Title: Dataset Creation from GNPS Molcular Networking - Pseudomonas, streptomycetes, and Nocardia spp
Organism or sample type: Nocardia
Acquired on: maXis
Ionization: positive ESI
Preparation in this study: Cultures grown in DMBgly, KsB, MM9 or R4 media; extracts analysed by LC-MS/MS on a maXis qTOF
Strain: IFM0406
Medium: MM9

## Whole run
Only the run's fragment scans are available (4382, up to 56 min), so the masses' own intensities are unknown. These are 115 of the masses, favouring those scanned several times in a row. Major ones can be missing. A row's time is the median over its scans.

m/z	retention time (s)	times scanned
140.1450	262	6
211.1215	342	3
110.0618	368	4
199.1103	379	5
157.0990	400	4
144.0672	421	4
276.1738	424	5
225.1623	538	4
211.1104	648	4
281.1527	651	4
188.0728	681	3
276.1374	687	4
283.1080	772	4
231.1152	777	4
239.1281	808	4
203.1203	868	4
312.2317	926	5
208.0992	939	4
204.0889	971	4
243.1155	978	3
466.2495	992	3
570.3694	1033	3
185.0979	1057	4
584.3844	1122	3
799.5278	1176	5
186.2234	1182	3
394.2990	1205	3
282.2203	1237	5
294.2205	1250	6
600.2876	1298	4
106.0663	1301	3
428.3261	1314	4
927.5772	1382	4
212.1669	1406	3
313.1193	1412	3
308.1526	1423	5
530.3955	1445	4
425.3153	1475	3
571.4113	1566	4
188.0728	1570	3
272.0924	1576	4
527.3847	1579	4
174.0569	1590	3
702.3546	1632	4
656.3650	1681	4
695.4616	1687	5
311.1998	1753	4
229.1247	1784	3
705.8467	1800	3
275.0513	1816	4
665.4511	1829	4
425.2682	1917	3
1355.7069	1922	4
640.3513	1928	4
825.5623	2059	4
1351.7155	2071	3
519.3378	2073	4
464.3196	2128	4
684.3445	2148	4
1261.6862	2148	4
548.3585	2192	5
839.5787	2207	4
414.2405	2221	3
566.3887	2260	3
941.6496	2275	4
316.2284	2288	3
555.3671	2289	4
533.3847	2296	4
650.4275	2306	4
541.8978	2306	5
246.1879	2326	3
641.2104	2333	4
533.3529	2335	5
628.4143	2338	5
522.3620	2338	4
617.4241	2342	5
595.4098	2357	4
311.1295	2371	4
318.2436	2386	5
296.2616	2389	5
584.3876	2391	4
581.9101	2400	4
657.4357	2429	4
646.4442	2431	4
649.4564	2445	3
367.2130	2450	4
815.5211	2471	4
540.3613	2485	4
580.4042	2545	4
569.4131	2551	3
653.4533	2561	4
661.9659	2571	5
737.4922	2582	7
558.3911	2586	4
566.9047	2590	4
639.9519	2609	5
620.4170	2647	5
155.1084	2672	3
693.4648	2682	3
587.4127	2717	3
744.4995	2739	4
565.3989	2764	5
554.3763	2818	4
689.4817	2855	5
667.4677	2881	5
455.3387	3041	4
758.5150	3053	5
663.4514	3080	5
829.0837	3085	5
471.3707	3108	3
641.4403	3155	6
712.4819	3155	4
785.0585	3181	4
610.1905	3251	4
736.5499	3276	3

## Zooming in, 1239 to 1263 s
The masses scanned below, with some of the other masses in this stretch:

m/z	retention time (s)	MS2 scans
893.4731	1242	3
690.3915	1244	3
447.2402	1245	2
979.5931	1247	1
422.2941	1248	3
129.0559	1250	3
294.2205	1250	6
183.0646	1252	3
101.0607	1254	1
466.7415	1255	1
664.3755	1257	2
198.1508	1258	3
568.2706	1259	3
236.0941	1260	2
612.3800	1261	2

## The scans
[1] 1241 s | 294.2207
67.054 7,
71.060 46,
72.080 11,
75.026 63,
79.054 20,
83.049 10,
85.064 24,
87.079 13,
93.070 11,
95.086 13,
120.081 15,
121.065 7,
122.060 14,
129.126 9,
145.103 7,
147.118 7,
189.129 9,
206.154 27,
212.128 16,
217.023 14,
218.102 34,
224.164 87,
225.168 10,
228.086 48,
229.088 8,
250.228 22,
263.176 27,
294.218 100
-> Neutral losses: CH5N to 263.176, CO2 to 250.228. Fragments with one fitting formula: 147.118 C11H15+, 120.081 C8H10N+, 95.086 C7H11+, 93.070 C7H9+, 79.054 C6H7+, 72.080 C4H10N+, 71.060 C3H7N2+, 67.054 C5H7+. Often a marker: 120.081 (phenylalanine immonium); isomers are possible.

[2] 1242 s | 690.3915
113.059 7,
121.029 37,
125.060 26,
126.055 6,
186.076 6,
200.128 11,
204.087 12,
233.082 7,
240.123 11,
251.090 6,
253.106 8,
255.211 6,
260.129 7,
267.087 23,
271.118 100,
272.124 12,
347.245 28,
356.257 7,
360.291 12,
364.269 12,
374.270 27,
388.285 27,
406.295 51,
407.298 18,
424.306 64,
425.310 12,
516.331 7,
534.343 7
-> Ion C37H56NO11+, likely [M+H]+ of C37H55NO11; structure open. Confidence 0.82.
Fragment ions: 534.343: C30H48NO7+; 516.331: C30H46NO6+; 424.306: C24H42NO5+; 406.295: C24H40NO4+; 388.285: C24H38NO3+; 374.270: C23H36NO3+; 364.269: C18H38NO6+; 360.291: C23H38NO2+; 356.257: C23H34NO2+; 347.245: C18H35O6+; 271.118: C13H19O6+; 267.087: C13H15O6+; 260.129: C15H18NO3+; 255.211: C19H27+; 253.106: C13H17O5+; 251.090: C13H15O5+; 240.123: C12H18NO4+; 233.082: C13H13O4+; 204.087: C8H14NO5+; 200.128: C10H18NO3+; 186.076: C8H12NO4+; 126.055: C6H8NO2+; 125.060: C7H9O2+; 121.029: C7H5O2+; 113.059: C6H9O2+

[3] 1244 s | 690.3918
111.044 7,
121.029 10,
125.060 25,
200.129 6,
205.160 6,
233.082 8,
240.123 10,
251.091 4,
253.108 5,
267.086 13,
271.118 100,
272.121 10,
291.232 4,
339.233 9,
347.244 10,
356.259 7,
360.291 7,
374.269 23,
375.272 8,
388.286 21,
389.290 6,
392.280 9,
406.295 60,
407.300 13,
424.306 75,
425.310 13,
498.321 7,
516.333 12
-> Ion C37H56NO11+, likely [M+H]+ of C37H55NO11; structure open. Confidence 0.82.
Fragment ions: 516.333: C30H46NO6+; 498.321: C30H44NO5+; 424.306: C24H42NO5+; 406.295: C24H40NO4+; 392.280: C23H38NO4+; 388.286: C24H38NO3+; 374.269: C23H36NO3+; 360.291: C23H38NO2+; 356.259: C23H34NO2+; 347.244: C18H35O6+; 339.233: C23H31O2+; 291.232: C19H31O2+; 271.118: C13H19O6+; 267.086: C13H15O6+; 253.108: C13H17O5+; 251.091: C13H15O5+; 240.123: C12H18NO4+; 233.082: C13H13O4+; 205.160: C14H21O+; 200.129: C10H18NO3+; 125.060: C7H9O2+; 121.029: C7H5O2+; 111.044: C6H7O2+

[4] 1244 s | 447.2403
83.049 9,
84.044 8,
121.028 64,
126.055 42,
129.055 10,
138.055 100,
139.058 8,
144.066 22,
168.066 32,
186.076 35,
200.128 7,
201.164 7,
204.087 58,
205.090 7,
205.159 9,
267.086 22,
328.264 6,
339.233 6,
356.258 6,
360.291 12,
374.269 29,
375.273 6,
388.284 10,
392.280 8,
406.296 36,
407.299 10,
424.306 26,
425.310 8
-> Fragments with one fitting formula: 144.066 C6H10NO3+, 84.044 C4H6NO+.

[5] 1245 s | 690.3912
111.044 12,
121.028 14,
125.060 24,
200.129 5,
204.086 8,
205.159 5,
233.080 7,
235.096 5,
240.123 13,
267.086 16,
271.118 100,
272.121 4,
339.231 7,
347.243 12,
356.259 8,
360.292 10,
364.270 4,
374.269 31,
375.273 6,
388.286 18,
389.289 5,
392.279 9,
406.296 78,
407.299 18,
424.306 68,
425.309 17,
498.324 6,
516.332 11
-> Ion C37H56NO11+, likely [M+H]+ of C37H55NO11; structure open. Confidence 0.83.
Fragment ions: 516.332: C30H46NO6+; 424.306: C24H42NO5+; 406.296: C24H40NO4+; 392.279: C23H38NO4+; 388.286: C24H38NO3+; 374.269: C23H36NO3+; 364.270: C18H38NO6+; 360.292: C23H38NO2+; 356.259: C23H34NO2+; 347.243: C18H35O6+; 339.231: C23H31O2+; 271.118: C13H19O6+; 267.086: C13H15O6+; 240.123: C12H18NO4+; 235.096: C13H15O4+; 233.080: C13H13O4+; 205.159: C14H21O+; 204.086: C8H14NO5+; 200.129: C10H18NO3+; 125.060: C7H9O2+; 121.028: C7H5O2+; 111.044: C6H7O2+

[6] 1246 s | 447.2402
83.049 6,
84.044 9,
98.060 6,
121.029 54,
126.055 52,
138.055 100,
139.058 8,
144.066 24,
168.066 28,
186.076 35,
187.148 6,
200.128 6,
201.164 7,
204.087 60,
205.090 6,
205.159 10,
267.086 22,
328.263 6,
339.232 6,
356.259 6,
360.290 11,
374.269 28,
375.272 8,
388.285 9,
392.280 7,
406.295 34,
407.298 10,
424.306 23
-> Fragments with one fitting formula: 144.066 C6H10NO3+, 84.044 C4H6NO+.

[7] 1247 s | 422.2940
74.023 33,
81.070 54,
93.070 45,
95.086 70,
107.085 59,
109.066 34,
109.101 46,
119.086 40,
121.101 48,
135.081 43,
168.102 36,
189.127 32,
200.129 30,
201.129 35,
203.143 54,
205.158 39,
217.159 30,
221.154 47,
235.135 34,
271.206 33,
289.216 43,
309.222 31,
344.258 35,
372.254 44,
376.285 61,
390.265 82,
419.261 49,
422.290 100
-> Ion C24H40NO5+, likely [M+H]+ of C24H39NO5; structure open. Confidence 0.84.
Fragment ions: 422.290: C24H40NO5+ precursor; 390.265: C23H36NO4+; 376.285: C23H38NO3+; 372.254: C23H34NO3+; 344.258: C22H34NO2+; 309.222: C22H29O+; 289.216: C19H29O2+; 271.206: C19H27O+; 235.135: C14H19O3+; 221.154: C14H21O2+; 217.159: C15H21O+; 205.158: C14H21O+; 203.143: C14H19O+; 200.129: C10H18NO3+; 189.127: C13H17O+; 168.102: C9H14NO2+; 135.081: C9H11O+; 121.101: C9H13+; 119.086: C9H11+; 109.101: C8H13+; 109.066: C7H9O+; 107.085: C8H11+; 95.086: C7H11+; 93.070: C7H9+; 81.070: C6H9+; 74.023: C2H4NO2+

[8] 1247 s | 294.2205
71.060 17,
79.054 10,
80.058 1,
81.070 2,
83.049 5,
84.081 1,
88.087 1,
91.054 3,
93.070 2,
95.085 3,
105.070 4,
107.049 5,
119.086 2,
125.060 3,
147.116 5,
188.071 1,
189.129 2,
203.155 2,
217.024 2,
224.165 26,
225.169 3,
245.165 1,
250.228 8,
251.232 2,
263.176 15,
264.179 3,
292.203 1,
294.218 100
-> Candidate ion formulas, none certain: C16H28N3O2+, score 0.29. Neutral losses: CH5N to 263.176, CO2 to 250.228. Fragments with one fitting formula: 147.116 C11H15+, 119.086 C9H11+, 105.070 C8H9+, 95.085 C7H11+, 93.070 C7H9+, 91.054 C7H7+, 81.070 C6H9+, 79.054 C6H7+, 71.060 C3H7N2+.

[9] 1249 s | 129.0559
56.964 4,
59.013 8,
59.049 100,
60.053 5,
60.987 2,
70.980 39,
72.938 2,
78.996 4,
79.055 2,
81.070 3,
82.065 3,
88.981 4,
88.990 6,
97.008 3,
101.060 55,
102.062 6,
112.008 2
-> Composition C6H9O3+; not identified further. Confidence 1.00.
Fragment ions: 101.060: C5H9O2+; 59.049: C3H7O+; 59.013: C2H3O2+

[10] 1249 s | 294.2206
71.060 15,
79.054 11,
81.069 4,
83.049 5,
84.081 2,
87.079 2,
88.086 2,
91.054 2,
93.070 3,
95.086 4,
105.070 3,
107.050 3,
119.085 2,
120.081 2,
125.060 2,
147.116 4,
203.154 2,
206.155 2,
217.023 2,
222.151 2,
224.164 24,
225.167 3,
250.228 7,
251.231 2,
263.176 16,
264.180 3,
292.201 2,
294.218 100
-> Candidate ion formulas, none certain: C16H28N3O2+, score 0.30. Neutral losses: CH5N to 263.176, CO2 to 250.228, C3H9NO2 to 203.154. Fragments with one fitting formula: 147.116 C11H15+, 120.081 C8H10N+, 119.085 C9H11+, 105.070 C8H9+, 95.086 C7H11+, 93.070 C7H9+, 91.054 C7H7+, 88.086 C3H10N3+, 84.081 C5H10N+, 81.069 C6H9+, 79.054 C6H7+, 71.060 C3H7N2+.

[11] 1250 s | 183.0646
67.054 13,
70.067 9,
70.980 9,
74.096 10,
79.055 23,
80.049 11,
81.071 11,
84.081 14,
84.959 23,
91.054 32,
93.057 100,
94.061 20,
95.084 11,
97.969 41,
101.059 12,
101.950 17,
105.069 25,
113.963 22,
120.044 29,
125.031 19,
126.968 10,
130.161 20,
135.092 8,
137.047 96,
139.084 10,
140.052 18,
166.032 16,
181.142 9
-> Fragments with one fitting formula: 105.069 C8H9+, 91.054 C7H7+, 81.071 C6H9+, 80.049 C5H6N+, 79.055 C6H7+, 67.054 C5H7+. Often a marker: 91.054 (benzyl or tropylium); isomers are possible.

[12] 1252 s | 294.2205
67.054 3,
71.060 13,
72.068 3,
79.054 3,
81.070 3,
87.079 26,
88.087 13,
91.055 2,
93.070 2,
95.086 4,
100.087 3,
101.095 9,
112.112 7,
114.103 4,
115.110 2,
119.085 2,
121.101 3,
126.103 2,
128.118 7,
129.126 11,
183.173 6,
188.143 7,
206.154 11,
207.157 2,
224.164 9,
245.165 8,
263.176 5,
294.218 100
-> Candidate ion formulas, none certain: C16H28N3O2+, score 0.39. Neutral losses: CH5N to 263.176. Fragments with one fitting formula: 121.101 C9H13+, 119.085 C9H11+, 112.112 C7H14N+, 95.086 C7H11+, 93.070 C7H9+, 91.055 C7H7+, 88.087 C3H10N3+, 81.070 C6H9+, 79.054 C6H7+, 71.060 C3H7N2+, 67.054 C5H7+.

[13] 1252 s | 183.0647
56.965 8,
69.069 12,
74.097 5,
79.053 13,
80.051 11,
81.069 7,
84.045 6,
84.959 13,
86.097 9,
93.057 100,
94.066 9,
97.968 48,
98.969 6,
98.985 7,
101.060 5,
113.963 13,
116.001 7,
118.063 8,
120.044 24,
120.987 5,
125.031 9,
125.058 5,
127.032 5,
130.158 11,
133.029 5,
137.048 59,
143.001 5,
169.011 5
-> Fragments with one fitting formula: 69.069 C5H9+.

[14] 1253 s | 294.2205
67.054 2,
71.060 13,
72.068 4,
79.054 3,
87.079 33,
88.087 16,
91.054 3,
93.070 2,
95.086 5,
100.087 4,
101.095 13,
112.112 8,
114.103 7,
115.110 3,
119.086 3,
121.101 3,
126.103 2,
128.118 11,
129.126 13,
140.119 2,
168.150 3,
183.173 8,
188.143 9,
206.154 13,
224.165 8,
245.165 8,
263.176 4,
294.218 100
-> Candidate ion formulas, none certain: C16H28N3O2+, score 0.34. Neutral losses: CH5N to 263.176. Fragments with one fitting formula: 121.101 C9H13+, 119.086 C9H11+, 112.112 C7H14N+, 95.086 C7H11+, 93.070 C7H9+, 91.054 C7H7+, 88.087 C3H10N3+, 79.054 C6H7+, 71.060 C3H7N2+, 67.054 C5H7+.

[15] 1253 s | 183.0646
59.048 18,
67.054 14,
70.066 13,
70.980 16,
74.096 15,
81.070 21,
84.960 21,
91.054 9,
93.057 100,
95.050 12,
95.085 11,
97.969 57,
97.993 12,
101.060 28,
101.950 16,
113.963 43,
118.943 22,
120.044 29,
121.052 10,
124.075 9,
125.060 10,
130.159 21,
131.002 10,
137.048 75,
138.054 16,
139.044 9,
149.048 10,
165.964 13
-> Fragments with one fitting formula: 95.085 C7H11+, 91.054 C7H7+, 81.070 C6H9+, 67.054 C5H7+, 59.048 C3H7O+.

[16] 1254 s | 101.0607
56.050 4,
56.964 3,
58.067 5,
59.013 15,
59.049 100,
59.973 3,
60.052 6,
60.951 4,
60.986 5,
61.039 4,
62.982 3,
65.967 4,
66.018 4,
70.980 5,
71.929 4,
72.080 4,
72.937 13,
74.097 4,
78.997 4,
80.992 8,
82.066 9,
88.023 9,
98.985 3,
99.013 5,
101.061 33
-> Ion C5H9O2+, likely [M+H]+ of C5H8O2; structure open. Confidence 0.91.
Fragment ions: 101.061: C5H9O2+ precursor; 59.049: C3H7O+; 59.013: C2H3O2+
Structure candidates for C5H8O2 [M+H]+, most likely first: CCC(=O)C(C)=O: 14%; Allyl acetate, C=CCOC(C)=O: 7%; 2,2-dimethyl-4-methylidene-1,3-dioxetane, C=C1OC(C)(C)O1: 6%; something else: 73%

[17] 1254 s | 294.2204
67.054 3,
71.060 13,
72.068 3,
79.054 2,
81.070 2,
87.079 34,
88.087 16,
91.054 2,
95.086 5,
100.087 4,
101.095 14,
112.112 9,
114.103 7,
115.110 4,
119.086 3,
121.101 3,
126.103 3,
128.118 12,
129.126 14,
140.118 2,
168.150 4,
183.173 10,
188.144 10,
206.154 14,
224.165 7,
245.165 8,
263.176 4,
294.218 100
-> Candidate ion formulas, none certain: C16H28N3O2+, score 0.32. Neutral losses: CH5N to 263.176. Fragments with one fitting formula: 121.101 C9H13+, 119.086 C9H11+, 112.112 C7H14N+, 95.086 C7H11+, 91.054 C7H7+, 88.087 C3H10N3+, 81.070 C6H9+, 79.054 C6H7+, 71.060 C3H7N2+, 67.054 C5H7+.

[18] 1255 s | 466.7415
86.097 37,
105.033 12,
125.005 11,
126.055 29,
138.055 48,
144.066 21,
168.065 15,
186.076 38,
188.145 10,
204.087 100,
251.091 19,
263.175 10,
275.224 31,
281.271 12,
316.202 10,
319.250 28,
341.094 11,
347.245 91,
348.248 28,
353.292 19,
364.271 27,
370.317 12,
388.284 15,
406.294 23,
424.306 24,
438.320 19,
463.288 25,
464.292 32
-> Fragments with one fitting formula: 144.066 C6H10NO3+, 86.097 C5H12N+. Often a marker: 86.097 (leucine or isoleucine immonium); isomers are possible.

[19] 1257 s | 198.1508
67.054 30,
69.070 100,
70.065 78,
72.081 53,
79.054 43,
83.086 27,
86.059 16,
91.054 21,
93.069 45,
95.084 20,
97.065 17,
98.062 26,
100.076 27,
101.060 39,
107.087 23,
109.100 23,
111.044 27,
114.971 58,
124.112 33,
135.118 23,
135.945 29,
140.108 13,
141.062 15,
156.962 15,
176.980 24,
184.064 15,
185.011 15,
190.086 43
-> Best ion formula, uncertain: C11H20NO2+. Confidence 0.69.
Fragment ions: 140.108: C8H14NO+; 135.118: C10H15+; 124.112: C8H14N+; 111.044: C6H7O2+; 109.100: C8H13+; 107.087: C8H11+; 101.060: C5H9O2+; 100.076: C5H10NO+; 97.065: C6H9O+; 95.084: C7H11+; 93.069: C7H9+; 91.054: C7H7+; 83.086: C6H11+; 79.054: C6H7+; 72.081: C4H10N+; 70.065: C4H8N+; 69.070: C5H9+; 67.054: C5H7+

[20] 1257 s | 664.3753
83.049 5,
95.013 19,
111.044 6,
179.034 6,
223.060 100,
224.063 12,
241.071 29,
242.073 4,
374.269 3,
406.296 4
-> Candidate ion formulas, none certain: C35H54NO11+, score 0.22. Fragments with one fitting formula: 95.013 C5H3O2+.

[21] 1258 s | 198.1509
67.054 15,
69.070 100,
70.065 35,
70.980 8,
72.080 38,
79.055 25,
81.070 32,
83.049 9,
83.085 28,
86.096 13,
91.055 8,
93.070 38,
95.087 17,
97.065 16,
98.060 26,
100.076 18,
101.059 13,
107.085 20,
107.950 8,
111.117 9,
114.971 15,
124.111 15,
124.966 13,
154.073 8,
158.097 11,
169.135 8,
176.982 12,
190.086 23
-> Best ion formula, uncertain: C11H20NO2+. Confidence 0.69.
Fragment ions: 124.111: C8H14N+; 111.117: C8H15+; 107.085: C8H11+; 101.059: C5H9O2+; 100.076: C5H10NO+; 98.060: C5H8NO+; 97.065: C6H9O+; 95.087: C7H11+; 93.070: C7H9+; 91.055: C7H7+; 86.096: C5H12N+; 83.085: C6H11+; 83.049: C5H7O+; 81.070: C6H9+; 79.055: C6H7+; 72.080: C4H10N+; 70.065: C4H8N+; 69.070: C5H9+; 67.054: C5H7+

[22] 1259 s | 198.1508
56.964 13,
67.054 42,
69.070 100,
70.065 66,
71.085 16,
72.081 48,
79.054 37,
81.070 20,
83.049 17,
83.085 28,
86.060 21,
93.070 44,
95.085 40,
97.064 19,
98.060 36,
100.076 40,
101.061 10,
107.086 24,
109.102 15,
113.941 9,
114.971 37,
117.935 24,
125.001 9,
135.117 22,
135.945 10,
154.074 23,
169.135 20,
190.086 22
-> Best ion formula, uncertain: C11H20NO2+. Confidence 0.69.
Fragment ions: 135.117: C10H15+; 107.086: C8H11+; 100.076: C5H10NO+; 98.060: C5H8NO+; 97.064: C6H9O+; 95.085: C7H11+; 93.070: C7H9+; 86.060: C4H8NO+; 83.085: C6H11+; 83.049: C5H7O+; 81.070: C6H9+; 79.054: C6H7+; 72.081: C4H10N+; 71.085: C5H11+; 70.065: C4H8N+; 69.070: C5H9+; 67.054: C5H7+

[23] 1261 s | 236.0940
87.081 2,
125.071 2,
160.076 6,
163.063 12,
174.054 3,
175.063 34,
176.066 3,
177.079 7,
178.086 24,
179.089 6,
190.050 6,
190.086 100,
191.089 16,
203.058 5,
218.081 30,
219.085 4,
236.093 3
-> Ion C12H14NO4+, likely [M+H]+ of C12H13NO4; structure open. Confidence 1.00.
Fragment ions: 236.093: C12H14NO4+ precursor; 218.081: C12H12NO3+; 190.086: C11H12NO2+; 190.050: C10H8NO3+; 178.086: C10H12NO2+; 175.063: C10H9NO2+•; 163.063: C9H9NO2+•; 160.076: C10H10NO+

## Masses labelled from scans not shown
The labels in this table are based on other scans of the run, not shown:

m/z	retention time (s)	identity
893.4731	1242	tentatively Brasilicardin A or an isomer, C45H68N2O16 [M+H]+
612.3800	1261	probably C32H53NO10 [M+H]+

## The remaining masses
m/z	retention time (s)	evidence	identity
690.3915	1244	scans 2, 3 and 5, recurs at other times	probably C37H55NO11 [M+H]+ (perhaps background, or a peak's tail)
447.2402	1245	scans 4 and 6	unassigned
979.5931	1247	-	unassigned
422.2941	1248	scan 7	probably C24H39NO5 [M+H]+
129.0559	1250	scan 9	C6H9O3+
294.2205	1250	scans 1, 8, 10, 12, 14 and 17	unassigned
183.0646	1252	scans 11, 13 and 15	unassigned
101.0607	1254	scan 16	probably C5H8O2 [M+H]+
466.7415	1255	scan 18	unassigned
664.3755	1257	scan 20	unassigned
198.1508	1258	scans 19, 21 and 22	tentatively C11H20NO2+
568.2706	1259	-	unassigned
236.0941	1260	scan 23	probably C12H13NO4 [M+H]+